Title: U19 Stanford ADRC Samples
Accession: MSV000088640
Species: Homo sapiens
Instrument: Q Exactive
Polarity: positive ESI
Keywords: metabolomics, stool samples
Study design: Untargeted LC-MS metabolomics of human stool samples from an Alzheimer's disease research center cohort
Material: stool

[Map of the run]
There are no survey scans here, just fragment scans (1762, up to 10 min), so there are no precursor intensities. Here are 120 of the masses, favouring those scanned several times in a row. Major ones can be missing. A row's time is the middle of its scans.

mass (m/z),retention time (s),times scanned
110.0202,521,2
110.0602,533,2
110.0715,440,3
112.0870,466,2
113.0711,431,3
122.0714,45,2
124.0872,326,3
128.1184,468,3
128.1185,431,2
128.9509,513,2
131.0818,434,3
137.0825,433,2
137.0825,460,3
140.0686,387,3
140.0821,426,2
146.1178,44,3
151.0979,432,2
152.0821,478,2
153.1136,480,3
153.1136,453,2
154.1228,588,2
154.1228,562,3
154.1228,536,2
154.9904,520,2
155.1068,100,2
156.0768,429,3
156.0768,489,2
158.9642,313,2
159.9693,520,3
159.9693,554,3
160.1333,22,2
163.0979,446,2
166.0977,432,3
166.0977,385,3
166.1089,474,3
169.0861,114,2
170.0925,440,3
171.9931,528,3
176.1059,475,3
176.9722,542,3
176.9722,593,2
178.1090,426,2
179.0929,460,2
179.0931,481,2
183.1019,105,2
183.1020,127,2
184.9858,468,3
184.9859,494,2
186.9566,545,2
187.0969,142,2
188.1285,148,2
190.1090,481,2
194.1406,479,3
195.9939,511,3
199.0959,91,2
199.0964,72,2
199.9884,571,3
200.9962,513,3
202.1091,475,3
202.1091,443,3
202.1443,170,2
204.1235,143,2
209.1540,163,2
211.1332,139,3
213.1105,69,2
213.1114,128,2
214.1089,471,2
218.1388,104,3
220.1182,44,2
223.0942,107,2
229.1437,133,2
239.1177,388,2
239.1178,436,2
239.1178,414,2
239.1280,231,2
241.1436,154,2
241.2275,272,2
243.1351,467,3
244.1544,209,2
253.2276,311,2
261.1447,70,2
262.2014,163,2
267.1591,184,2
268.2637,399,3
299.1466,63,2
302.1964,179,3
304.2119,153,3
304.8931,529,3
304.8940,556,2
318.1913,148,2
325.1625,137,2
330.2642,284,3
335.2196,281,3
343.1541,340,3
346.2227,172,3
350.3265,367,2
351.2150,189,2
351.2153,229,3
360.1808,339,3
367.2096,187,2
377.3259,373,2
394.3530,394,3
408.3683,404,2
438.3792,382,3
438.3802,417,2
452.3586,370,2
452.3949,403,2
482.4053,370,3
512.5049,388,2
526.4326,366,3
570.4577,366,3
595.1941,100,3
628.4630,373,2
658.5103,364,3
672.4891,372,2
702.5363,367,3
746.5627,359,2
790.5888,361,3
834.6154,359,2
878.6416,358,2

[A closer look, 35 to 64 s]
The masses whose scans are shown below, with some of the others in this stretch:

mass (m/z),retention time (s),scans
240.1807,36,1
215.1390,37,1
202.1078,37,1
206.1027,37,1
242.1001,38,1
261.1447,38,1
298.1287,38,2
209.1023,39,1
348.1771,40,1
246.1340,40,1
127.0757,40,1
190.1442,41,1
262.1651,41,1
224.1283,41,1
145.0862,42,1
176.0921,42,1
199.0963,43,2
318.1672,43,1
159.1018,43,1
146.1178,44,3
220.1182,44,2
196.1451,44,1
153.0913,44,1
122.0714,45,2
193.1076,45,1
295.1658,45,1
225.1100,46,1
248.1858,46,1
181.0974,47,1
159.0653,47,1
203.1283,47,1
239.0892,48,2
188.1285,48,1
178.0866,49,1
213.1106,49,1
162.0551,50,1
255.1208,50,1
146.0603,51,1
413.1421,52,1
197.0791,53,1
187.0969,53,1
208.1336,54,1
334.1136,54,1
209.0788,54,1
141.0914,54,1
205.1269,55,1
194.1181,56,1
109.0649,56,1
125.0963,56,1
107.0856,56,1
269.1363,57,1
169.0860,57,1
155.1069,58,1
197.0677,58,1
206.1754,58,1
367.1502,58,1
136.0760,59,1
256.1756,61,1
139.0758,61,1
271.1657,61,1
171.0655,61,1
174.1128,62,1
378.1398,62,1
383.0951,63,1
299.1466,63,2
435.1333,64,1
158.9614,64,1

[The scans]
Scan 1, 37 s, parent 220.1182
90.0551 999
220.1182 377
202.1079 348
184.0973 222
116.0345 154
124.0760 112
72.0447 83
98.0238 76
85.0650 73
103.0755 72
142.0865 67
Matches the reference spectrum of pantothenic acid. Formula C9H17NO5, ion [M+H]+, structure CC(C)(CO)C(O)C(=O)NCCC(=O)O.
Assigned peaks: 72.0447 = C3H6NO+ | 85.0650 = C5H9O+ | 90.0551 = C3H8NO2+ | 98.0238 = C4H4NO2+ | 103.0755 = C5H11O2+ from *C(O)C(C)(C)CO | 116.0345 = C4H6NO3+ from *C(=O)NCCC(=O)O | 124.0760 = C7H10NO+ | 142.0865 = C7H12NO2+ (C2H6O3 lost) | 184.0973 = C9H14NO3+ (2 H2O lost) | 202.1079 = C9H16NO4+ (H2O lost) | 220.1182 = C9H18NO5+ (precursor)

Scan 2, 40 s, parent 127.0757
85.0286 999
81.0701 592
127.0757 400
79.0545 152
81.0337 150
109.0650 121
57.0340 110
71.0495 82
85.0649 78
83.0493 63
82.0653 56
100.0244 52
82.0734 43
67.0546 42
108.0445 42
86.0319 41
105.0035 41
Composition C7H11O2+; not identified further.
Assigned peaks: 57.0340 = C3H5O+ (C4H6O lost) | 67.0546 = C5H7+ (C2H4O2 lost) | 71.0495 = C4H7O+ (C3H4O lost) | 79.0545 = C6H7+ (CH4O2 lost) | 81.0337 = C5H5O+ (C2H6O lost) | 81.0701 = C6H9+ (CH2O2 lost) | 83.0493 = C5H7O+ (C2H4O lost) | 85.0286 = C4H5O2+ (C3H6 lost) | 85.0649 = C5H9O+ (C2H2O lost) | 109.0650 = C7H9O+ (H2O lost) | 127.0757 = C7H11O2+ (precursor)

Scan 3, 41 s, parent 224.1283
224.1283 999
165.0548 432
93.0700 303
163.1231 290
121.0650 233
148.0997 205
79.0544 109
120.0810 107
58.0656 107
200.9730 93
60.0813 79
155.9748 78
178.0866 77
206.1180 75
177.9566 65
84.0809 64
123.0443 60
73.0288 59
Composition C12H18NO3+; not identified further.
Assigned peaks: 58.0656 = C3H8N+ | 60.0813 = C3H10N+ | 73.0288 = C3H5O2+ | 79.0544 = C6H7+ | 84.0809 = C5H10N+ | 93.0700 = C7H9+ | 120.0810 = C8H10N+ | 121.0650 = C8H9O+ | 123.0443 = C7H7O2+ | 165.0548 = C9H9O3+ (C3H9N lost) | 178.0866 = C10H12NO2+ (C2H6O lost) | 206.1180 = C12H16NO2+ (H2O lost) | 224.1283 = C12H18NO3+ (precursor)

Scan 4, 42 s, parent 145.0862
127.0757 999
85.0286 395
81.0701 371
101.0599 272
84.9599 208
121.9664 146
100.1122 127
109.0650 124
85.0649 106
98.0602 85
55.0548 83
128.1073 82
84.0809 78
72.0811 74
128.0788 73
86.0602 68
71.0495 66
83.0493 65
Likely formula C7H12O3 ([M+H]+, ion C7H13O3+).
Assigned peaks: 55.0548 = C4H7+ (C3H6O3 lost) | 71.0495 = C4H7O+ (C3H6O2 lost) | 81.0701 = C6H9+ (CH2O2 + H2O lost) | 83.0493 = C5H7O+ (C2H6O2 lost) | 85.0286 = C4H5O2+ (C3H8O lost) | 85.0649 = C5H9O+ (C2H4O2 lost) | 101.0599 = C5H9O2+ (C2H4O lost) | 109.0650 = C7H9O+ (2 H2O lost) | 127.0757 = C7H11O2+ (H2O lost)

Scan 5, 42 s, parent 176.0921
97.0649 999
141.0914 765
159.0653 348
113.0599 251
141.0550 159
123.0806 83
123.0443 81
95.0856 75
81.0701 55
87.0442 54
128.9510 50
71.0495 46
Composition C7H14NO4+; not identified further.
Assigned peaks: 71.0495 = C4H7O+ | 81.0701 = C6H9+ (CH5NO4 lost) | 87.0442 = C4H7O2+ (C3H7NO2 lost) | 97.0649 = C6H9O+ (CH5NO3 lost) | 113.0599 = C6H9O2+ (CH5NO2 lost) | 123.0443 = C7H7O2+ (2 H2O + NH3 lost) | 141.0550 = C7H9O3+ (H2O + NH3 lost) | 159.0653 = C7H11O4+ (NH3 lost)

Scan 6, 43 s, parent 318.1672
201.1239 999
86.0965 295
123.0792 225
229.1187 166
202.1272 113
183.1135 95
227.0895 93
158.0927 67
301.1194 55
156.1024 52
Likely formula C13H23N3O6 ([M+H]+, ion C13H24N3O6+).
Assigned peaks: 86.0965 = C5H12N+ | 123.0792 = C6H9N3+• | 156.1024 = C8H14NO2+ | 158.0927 = C6H12N3O2+ | 183.1135 = C9H15N2O2+ | 201.1239 = C9H17N2O3+ | 229.1187 = C10H17N2O4+ (C3H7NO2 lost)
Ranked candidates for C13H23N3O6 [M+H]+: 0.12 Asp-Ile-Ala, CCC(C)C(NC(=O)C(N)CC(=O)O)C(=O)NC(C)C(=O)O | 0.11 Asp-Leu-Ala, CC(C)CC(NC(=O)C(N)CC(=O)O)C(=O)NC(C)C(=O)O | 0.77 other

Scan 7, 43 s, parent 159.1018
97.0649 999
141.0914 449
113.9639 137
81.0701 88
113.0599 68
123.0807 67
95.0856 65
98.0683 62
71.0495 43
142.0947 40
Likely formula C8H14O3 ([M+H]+, ion C8H15O3+).
Assigned peaks: 71.0495 = C4H7O+ (C4H8O2 lost) | 81.0701 = C6H9+ (C2H6O3 lost) | 95.0856 = C7H11+ (CH2O2 + H2O lost) | 97.0649 = C6H9O+ (C2H6O2 lost) | 113.0599 = C6H9O2+ (C2H6O lost) | 123.0807 = C8H11O+ (2 H2O lost) | 141.0914 = C8H13O2+ (H2O lost)

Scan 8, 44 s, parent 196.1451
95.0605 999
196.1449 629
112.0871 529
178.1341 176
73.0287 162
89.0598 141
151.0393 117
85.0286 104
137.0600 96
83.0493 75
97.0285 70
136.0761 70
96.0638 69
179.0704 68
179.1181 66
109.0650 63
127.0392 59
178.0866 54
Likely formula C10H17N3O ([M+H]+, ion C10H18N3O+). Class: Fatty Acyls.
Assigned peaks: 83.0493 = C5H7O+ | 95.0605 = C5H7N2+ | 109.0650 = C7H9O+ (C3H9N3 lost) | 112.0871 = C5H10N3+ (C5H8O lost) | 136.0761 = C8H10NO+ (C2H8N2 lost) | 178.1341 = C10H16N3+ (H2O lost) | 179.1181 = C10H15N2O+ (NH3 lost) | 196.1449 = C10H18N3O+ (precursor)

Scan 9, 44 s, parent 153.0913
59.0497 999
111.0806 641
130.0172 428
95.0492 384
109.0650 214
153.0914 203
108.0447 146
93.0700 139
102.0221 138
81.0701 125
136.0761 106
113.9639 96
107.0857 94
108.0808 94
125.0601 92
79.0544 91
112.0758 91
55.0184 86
Composition C9H13O2+; not identified further.
Assigned peaks: 55.0184 = C3H3O+ (C6H10O lost) | 59.0497 = C3H7O+ (C6H6O lost) | 79.0544 = C6H7+ (C3H6O2 lost) | 81.0701 = C6H9+ (C3H4O2 lost) | 93.0700 = C7H9+ (C2H4O2 lost) | 95.0492 = C6H7O+ (C3H6O lost) | 107.0857 = C8H11+ (CH2O2 lost) | 109.0650 = C7H9O+ (C2H4O lost) | 111.0806 = C7H11O+ (C2H2O lost) | 125.0601 = C7H9O2+ (C2H4 lost) | 153.0914 = C9H13O2+ (precursor)

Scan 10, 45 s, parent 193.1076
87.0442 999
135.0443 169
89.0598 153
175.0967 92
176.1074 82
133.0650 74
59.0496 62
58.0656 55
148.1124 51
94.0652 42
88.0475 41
Likely formula C8H16O5 ([M+H]+, ion C8H17O5+).
Assigned peaks: 59.0496 = C3H7O+ | 87.0442 = C4H7O2+ | 89.0598 = C4H9O2+ | 175.0967 = C8H15O4+ (H2O lost)

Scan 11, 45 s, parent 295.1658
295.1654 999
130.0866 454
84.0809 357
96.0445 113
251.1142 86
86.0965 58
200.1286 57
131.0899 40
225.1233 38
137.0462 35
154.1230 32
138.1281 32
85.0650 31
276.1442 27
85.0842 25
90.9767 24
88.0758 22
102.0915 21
Composition C15H23N2O4+; not identified further. Class: Carboxylic acids and derivatives.
Assigned peaks: 84.0809 = C5H10N+ | 85.0650 = C5H9O+ | 86.0965 = C5H12N+ | 88.0758 = C4H10NO+ | 96.0445 = C5H6NO+ | 102.0915 = C5H12NO+ | 130.0866 = C6H12NO2+ | 138.1281 = C9H16N+ | 154.1230 = C9H16NO+ | 200.1286 = C10H18NO3+ (C5H5NO lost) | 225.1233 = C11H17N2O3+ (C4H6O lost) | 295.1654 = C15H23N2O4+ (precursor)

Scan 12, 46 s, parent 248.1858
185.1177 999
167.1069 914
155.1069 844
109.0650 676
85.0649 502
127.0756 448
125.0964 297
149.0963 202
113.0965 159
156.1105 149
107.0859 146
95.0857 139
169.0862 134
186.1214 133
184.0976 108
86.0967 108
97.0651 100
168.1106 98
Likely formula C12H22O4 ([M+NH4]+, ion C12H26NO4+).
Assigned peaks: 85.0649 = C5H9O+ | 95.0857 = C7H11+ | 97.0651 = C6H9O+ | 107.0859 = C8H11+ | 109.0650 = C7H9O+ | 113.0965 = C7H13O+ | 125.0964 = C8H13O+ | 127.0756 = C7H11O2+ | 149.0963 = C10H13O+ | 155.1069 = C9H15O2+ | 167.1069 = C10H15O2+ | 185.1177 = C10H17O3+

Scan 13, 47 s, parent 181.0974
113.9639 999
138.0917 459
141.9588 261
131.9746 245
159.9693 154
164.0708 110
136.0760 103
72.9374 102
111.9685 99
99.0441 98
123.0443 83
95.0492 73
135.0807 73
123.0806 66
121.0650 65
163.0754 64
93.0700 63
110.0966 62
Composition C9H13N2O2+; not identified further. Some main peaks are unassigned, so the spectrum may be mixed.

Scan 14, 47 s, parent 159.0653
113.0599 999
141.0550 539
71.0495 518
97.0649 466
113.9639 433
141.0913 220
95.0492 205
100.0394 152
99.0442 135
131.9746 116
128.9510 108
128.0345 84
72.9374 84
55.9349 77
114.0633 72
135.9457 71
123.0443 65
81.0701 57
Likely formula C7H10O4 ([M+H]+, ion C7H11O4+).
Assigned peaks: 71.0495 = C4H7O+ (C3H4O3 lost) | 81.0701 = C6H9+ (CH2O4 lost) | 95.0492 = C6H7O+ (CH2O2 + H2O lost) | 97.0649 = C6H9O+ (CH2O3 lost) | 99.0442 = C5H7O2+ (C2H4O2 lost) | 113.0599 = C6H9O2+ (CH2O2 lost) | 123.0443 = C7H7O2+ (2 H2O lost) | 141.0550 = C7H9O3+ (H2O lost)

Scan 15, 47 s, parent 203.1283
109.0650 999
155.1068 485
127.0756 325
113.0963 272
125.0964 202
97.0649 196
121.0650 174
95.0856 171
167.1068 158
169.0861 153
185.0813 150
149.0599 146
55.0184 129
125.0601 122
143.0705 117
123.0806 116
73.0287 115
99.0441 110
Likely formula C10H18O4 ([M+H]+, ion C10H19O4+).
Assigned peaks: 55.0184 = C3H3O+ | 73.0287 = C3H5O2+ | 95.0856 = C7H11+ | 97.0649 = C6H9O+ | 99.0441 = C5H7O2+ | 109.0650 = C7H9O+ | 113.0963 = C7H13O+ (C3H6O3 lost) | 121.0650 = C8H9O+ | 123.0806 = C8H11O+ | 125.0601 = C7H9O2+ | 125.0964 = C8H13O+ (C2H6O3 lost) | 127.0756 = C7H11O2+ (C3H8O2 lost) | 143.0705 = C7H11O3+ (C3H8O lost) | 155.1068 = C9H15O2+ (CH4O2 lost) | 167.1068 = C10H15O2+ (2 H2O lost) | 169.0861 = C9H13O3+

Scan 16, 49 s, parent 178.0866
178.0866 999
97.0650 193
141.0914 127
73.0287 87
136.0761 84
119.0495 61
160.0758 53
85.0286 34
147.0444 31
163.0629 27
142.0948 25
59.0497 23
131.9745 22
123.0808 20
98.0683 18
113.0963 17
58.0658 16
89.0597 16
Composition C10H12NO2+; not identified further.
Assigned peaks: 58.0658 = C3H8N+ | 59.0497 = C3H7O+ | 73.0287 = C3H5O2+ | 85.0286 = C4H5O2+ (C6H7N lost) | 97.0650 = C6H9O+ (C4H3NO lost) | 119.0495 = C8H7O+ (C2H5NO lost) | 123.0808 = C8H11O+ (C2HNO lost) | 136.0761 = C8H10NO+ (C2H2O lost) | 147.0444 = C9H7O2+ (CH5N lost) | 160.0758 = C10H10NO+ (H2O lost) | 163.0629 = C9H9NO2+• | 178.0866 = C10H12NO2+ (precursor)

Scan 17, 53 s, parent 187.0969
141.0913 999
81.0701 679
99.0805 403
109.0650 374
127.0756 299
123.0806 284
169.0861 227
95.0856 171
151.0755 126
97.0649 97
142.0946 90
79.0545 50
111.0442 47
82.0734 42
Composition C9H15O4+; not identified further.
Assigned peaks: 79.0545 = C6H7+ | 81.0701 = C6H9+ | 95.0856 = C7H11+ (C2H4O4 lost) | 97.0649 = C6H9O+ (C3H6O3 lost) | 99.0805 = C6H11O+ (C3H4O3 lost) | 109.0650 = C7H9O+ (C2H6O3 lost) | 111.0442 = C6H7O2+ (C3H8O2 lost) | 123.0806 = C8H11O+ (CH2O2 + H2O lost) | 127.0756 = C7H11O2+ (C2H4O2 lost) | 141.0913 = C8H13O2+ (CH2O2 lost) | 151.0755 = C9H11O2+ (2 H2O lost) | 169.0861 = C9H13O3+ (H2O lost)

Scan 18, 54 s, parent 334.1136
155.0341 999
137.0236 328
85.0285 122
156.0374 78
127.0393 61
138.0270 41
Composition C13H20NO9+; not identified further.
Assigned peaks: 85.0285 = C4H5O2+ | 127.0393 = C6H7O3+ | 137.0236 = C7H5O3+ | 155.0341 = C7H7O4+

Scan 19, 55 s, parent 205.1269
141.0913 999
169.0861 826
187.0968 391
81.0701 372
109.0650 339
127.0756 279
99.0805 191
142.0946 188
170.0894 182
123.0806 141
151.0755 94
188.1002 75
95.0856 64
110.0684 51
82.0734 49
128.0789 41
Likely formula C9H14O4 ([M+NH4]+, ion C9H18NO4+). What was isolated is the M+1 isotope of that ion.

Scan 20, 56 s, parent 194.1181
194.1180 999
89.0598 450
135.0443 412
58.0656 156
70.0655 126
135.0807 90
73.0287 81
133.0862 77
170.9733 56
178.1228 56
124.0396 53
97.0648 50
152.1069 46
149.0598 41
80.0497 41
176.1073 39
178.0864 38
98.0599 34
Composition C11H16NO2+; not identified further.
Assigned peaks: 58.0656 = C3H8N+ | 70.0655 = C4H8N+ | 73.0287 = C3H5O2+ | 80.0497 = C5H6N+ | 97.0648 = C6H9O+ (C5H7NO lost) | 98.0599 = C5H8NO+ (C6H8O lost) | 124.0396 = C6H6NO2+ (C5H10 lost) | 135.0443 = C8H7O2+ (C3H9N lost) | 135.0807 = C9H11O+ (C2H5NO lost) | 149.0598 = C9H9O2+ (C2H7N lost) | 152.1069 = C9H14NO+ (C2H2O lost) | 176.1073 = C11H14NO+ (H2O lost) | 178.0864 = C10H12NO2+ (CH4 lost) | 194.1180 = C11H16NO2+ (precursor)

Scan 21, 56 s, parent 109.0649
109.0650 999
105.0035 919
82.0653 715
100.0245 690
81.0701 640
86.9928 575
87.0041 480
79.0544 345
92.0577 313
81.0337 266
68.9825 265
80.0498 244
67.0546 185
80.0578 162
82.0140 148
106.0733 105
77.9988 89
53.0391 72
Composition C7H9O+; not identified further. Possibly formed in the source. Some main peaks are unassigned, so the spectrum may be mixed.

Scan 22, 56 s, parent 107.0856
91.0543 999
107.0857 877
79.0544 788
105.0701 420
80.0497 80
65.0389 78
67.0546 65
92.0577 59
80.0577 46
Composition C8H11+; not identified further.
Assigned peaks: 65.0389 = C5H5+ (C3H6 lost) | 67.0546 = C5H7+ (C3H4 lost) | 79.0544 = C6H7+ (C2H4 lost) | 91.0543 = C7H7+ (CH4 lost) | 107.0857 = C8H11+ (precursor)

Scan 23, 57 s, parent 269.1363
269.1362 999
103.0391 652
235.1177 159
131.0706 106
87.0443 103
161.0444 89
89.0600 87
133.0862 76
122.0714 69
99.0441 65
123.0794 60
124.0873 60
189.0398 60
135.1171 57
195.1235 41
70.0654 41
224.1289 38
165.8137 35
Small ions: 133.0862 C6H13O3+, 131.0706 C6H11O3+, 124.0873 C6H10N3+, 122.0714 C6H8N3+, 103.0391 C4H7O3+, 99.0441 C5H7O2+, 89.0600 C4H9O2+, 87.0443 C4H7O2+, 70.0654 C4H8N+. Candidate ion formulas, none certain: C10H17N6O3+ 0.11. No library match.

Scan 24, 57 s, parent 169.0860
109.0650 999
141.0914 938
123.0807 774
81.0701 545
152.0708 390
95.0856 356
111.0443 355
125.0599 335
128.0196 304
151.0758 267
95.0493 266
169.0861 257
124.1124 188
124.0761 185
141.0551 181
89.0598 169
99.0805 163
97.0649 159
Composition C9H13O3+; not identified further.
Assigned peaks: 81.0701 = C6H9+ (C3H4O3 lost) | 89.0598 = C4H9O2+ (C5H4O lost) | 95.0493 = C6H7O+ (C3H6O2 lost) | 95.0856 = C7H11+ (C2H2O3 lost) | 97.0649 = C6H9O+ (C3H4O2 lost) | 99.0805 = C6H11O+ (C3H2O2 lost) | 109.0650 = C7H9O+ (C2H4O2 lost) | 111.0443 = C6H7O2+ (C3H6O lost) | 123.0807 = C8H11O+ (CH2O2 lost) | 125.0599 = C7H9O2+ (C2H4O lost) | 141.0551 = C7H9O3+ (C2H4 lost) | 141.0914 = C8H13O2+ (CO lost) | 151.0758 = C9H11O2+ (H2O lost) | 169.0861 = C9H13O3+ (precursor)

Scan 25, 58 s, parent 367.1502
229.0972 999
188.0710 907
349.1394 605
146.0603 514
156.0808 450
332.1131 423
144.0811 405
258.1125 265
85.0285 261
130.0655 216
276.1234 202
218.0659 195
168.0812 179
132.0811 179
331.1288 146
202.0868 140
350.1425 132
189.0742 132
Level 3: C17H22N2O7 | [M+H]+ | 1-beta-D-Glucopyranosyl-L-tryptophan or isomer | NC(Cc1cn(C2OC(CO)C(O)C(O)C2O)c2ccccc12)C(=O)O.
Assigned peaks: 85.0285 = C4H5O2+ | 130.0655 = C9H8N+ | 132.0811 = C9H10N+ | 144.0811 = C10H10N+ | 146.0603 = C9H8NO+ | 156.0808 = C11H10N+ | 168.0812 = C12H10N+ | 188.0710 = C11H10NO2+ | 202.0868 = C12H12NO2+ | 218.0659 = C8H12NO6+ | 229.0972 = C13H13N2O2+ | 258.1125 = C15H16NO3+ | 276.1234 = C15H18NO4+ (C2H5NO3 lost) | 332.1131 = C17H18NO6+ (H2O + NH3 lost)

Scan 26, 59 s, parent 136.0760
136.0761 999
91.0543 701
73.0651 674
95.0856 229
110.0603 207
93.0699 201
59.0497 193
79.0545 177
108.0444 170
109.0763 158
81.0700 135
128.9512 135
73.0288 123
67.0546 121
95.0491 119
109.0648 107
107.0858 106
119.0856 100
Composition C8H10NO+; not identified further.
Assigned peaks: 59.0497 = C3H7O+ (C5H3N lost) | 67.0546 = C5H7+ (C3H3NO lost) | 79.0545 = C6H7+ (C2H3NO lost) | 81.0700 = C6H9+ (C2HNO lost) | 91.0543 = C7H7+ (CH3NO lost) | 93.0699 = C7H9+ (HNCO lost) | 95.0491 = C6H7O+ (C2H3N lost) | 108.0444 = C6H6NO+ (C2H4 lost) | 109.0648 = C7H9O+ (HCN lost) | 110.0603 = C6H8NO+ (C2H2 lost) | 136.0761 = C8H10NO+ (precursor)

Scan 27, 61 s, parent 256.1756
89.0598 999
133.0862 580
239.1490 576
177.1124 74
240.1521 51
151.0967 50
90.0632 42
[M+NH4]+ of C10H22O6: pentaethylene glycol, OCCOCCOCCOCCOCCO.
Assigned peaks: 89.0598 = C4H9O2+ from *CCOCCO | 133.0862 = C6H13O3+ from *CCOCCOCCO | 151.0967 = C6H15O4+ from *OCCOCCOCCO | 177.1124 = C8H17O4+ from *CCOCCOCCOCCO | 239.1490 = C10H23O6+ (NH3 lost)
Ranked candidates for C10H22O6 [M+NH4]+: 0.91 pentaethylene glycol, OCCOCCOCCOCCOCCO | 0.09 other

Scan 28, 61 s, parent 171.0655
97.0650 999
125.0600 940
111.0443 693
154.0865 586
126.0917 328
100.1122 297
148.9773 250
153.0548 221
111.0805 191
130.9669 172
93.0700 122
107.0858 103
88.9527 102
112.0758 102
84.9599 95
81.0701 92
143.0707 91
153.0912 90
Likely formula C8H10O4 ([M+H]+, ion C8H11O4+).
Assigned peaks: 81.0701 = C6H9+ (C2H2O4 lost) | 93.0700 = C7H9+ (CH2O4 lost) | 97.0650 = C6H9O+ (C2H2O3 lost) | 111.0443 = C6H7O2+ (C2H4O2 lost) | 125.0600 = C7H9O2+ (CH2O2 lost) | 143.0707 = C7H11O3+ (CO lost) | 153.0548 = C8H9O3+ (H2O lost)

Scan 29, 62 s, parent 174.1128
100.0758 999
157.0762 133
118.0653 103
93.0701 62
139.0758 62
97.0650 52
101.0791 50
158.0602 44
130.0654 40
Likely formula C8H15NO3 ([M+H]+, ion C8H16NO3+).
Assigned peaks: 93.0701 = C7H9+ | 97.0650 = C6H9O+ (C2H7NO2 lost) | 100.0758 = C5H10NO+ (C3H6O2 lost) | 139.0758 = C8H11O2+ (H2O + NH3 lost)

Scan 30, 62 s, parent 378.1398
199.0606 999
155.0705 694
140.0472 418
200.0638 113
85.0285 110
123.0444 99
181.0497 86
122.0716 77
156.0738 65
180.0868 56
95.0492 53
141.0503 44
[M+NH4]+ of C15H20O10: Glucosyringic acid, COc1cc(C(=O)O)cc(OC)c1OC1OC(CO)C(O)C(O)C1O, or an isomer much like it.
Assigned peaks: 85.0285 = C4H5O2+ | 95.0492 = C6H7O+ | 123.0444 = C7H7O2+ | 140.0472 = C7H8O3+• | 155.0705 = C8H11O3+ | 180.0868 = C6H14NO5+ | 181.0497 = C9H9O4+ | 199.0606 = C9H11O5+
Ranked candidates for C15H20O10 [M+NH4]+: 0.40 Glucosyringic acid, COc1cc(C(=O)O)cc(OC)c1OC1OC(CO)C(O)C(O)C1O | 0.12 Benzoic acid + 1O, 2MeO, O-Hex, COc1cc(C(=O)OC2OC(CO)C(O)C(O)C2O)cc(OC)c1O | 0.48 other

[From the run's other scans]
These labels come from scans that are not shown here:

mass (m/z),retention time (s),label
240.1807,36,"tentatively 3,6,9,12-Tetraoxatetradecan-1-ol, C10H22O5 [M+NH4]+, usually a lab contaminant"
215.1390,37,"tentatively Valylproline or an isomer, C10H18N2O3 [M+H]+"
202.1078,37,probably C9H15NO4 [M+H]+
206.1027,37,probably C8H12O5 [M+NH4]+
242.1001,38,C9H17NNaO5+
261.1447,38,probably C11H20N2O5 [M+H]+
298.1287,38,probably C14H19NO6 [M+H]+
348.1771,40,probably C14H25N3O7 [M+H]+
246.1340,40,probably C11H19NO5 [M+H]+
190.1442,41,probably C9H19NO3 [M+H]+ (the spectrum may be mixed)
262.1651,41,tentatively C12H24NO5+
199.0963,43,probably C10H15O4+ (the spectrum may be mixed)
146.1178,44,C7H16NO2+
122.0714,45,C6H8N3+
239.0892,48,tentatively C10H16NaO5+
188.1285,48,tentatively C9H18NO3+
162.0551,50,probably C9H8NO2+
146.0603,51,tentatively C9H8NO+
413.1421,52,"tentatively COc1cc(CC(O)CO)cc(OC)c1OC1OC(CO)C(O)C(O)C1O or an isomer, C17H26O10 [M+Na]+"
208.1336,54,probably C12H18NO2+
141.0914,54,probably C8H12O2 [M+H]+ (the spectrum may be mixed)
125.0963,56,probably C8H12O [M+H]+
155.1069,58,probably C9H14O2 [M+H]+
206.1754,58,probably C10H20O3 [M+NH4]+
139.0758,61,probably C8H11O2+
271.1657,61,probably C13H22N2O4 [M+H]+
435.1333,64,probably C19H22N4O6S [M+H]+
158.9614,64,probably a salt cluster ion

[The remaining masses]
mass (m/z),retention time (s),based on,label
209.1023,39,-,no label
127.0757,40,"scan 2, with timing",probably [M+H-H2O]+ of the molecule that gives 145.0862 (C7H12O3)
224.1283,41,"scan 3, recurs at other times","C12H18NO3+ (perhaps background, or a peak's tail)"
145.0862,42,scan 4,probably C7H12O3 [M+H]+
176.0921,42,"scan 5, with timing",probably [M+NH4]+ of the molecule that gives 159.0653 (C7H10O4)
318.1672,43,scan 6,probably C13H23N3O6 [M+H]+
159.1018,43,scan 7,probably C8H14O3 [M+H]+
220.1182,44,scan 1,"putatively pantothenic acid, C9H17NO5 [M+H]+"
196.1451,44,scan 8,probably C10H17N3O [M+H]+
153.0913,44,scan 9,C9H13O2+
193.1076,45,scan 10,probably C8H16O5 [M+H]+
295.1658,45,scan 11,C15H23N2O4+
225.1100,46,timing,probably [M+Na]+ of the molecule that gives 203.1283 (C10H18O4)
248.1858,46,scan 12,probably C12H22O4 [M+NH4]+
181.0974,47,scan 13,probably C9H13N2O2+ (the spectrum may be mixed)
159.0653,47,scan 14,probably C7H10O4 [M+H]+
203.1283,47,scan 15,probably C10H18O4 [M+H]+
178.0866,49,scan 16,C10H12NO2+
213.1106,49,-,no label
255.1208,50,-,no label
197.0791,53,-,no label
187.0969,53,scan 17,C9H15O4+
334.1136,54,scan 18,C13H20NO9+
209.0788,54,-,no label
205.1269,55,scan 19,perhaps an isotope peak of C9H18NO4+
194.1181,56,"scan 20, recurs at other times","C11H16NO2+ (perhaps background, or a peak's tail)"
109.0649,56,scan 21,probably C7H9O+ (the spectrum may be mixed)
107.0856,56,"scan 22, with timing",probably [M+H-H2O]+ of the molecule that gives 125.0963 (C8H12O)
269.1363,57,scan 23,no label
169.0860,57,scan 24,C9H13O3+
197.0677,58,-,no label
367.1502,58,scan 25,"tentatively 1-beta-D-Glucopyranosyl-L-tryptophan or an isomer, C17H22N2O7 [M+H]+"
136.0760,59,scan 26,C8H10NO+
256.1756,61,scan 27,"pentaethylene glycol, C10H22O6 [M+NH4]+, usually a lab contaminant"
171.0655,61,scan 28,probably C8H10O4 [M+H]+
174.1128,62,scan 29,probably C8H15NO3 [M+H]+
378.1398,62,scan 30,"Glucosyringic acid or an isomer, C15H20O10 [M+NH4]+"
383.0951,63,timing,probably [M+Na]+ of the molecule that gives 378.1398 (Glucosyringic acid or an isomer)
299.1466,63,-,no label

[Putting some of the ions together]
- At 42 s, 2 masses probably come from one molecule, C7H12O3: 145.0862 [M+H]+ and 127.0757 [M+H-H2O]+.
- At 47 s, 2 masses probably come from one molecule, C7H10O4: 159.0653 [M+H]+ and 176.0921 [M+NH4]+.
- At 47 s, 2 masses probably come from one molecule, C10H18O4: 203.1283 [M+H]+ and 225.1100 [M+Na]+.
- At 56 s, 2 masses probably come from one molecule, C8H12O: 125.0963 [M+H]+ and 107.0856 [M+H-H2O]+.
- At 62 s, 2 masses probably come from one molecule, Glucosyringic acid or an isomer (C15H20O10): 378.1398 [M+NH4]+ and 383.0951 [M+Na]+.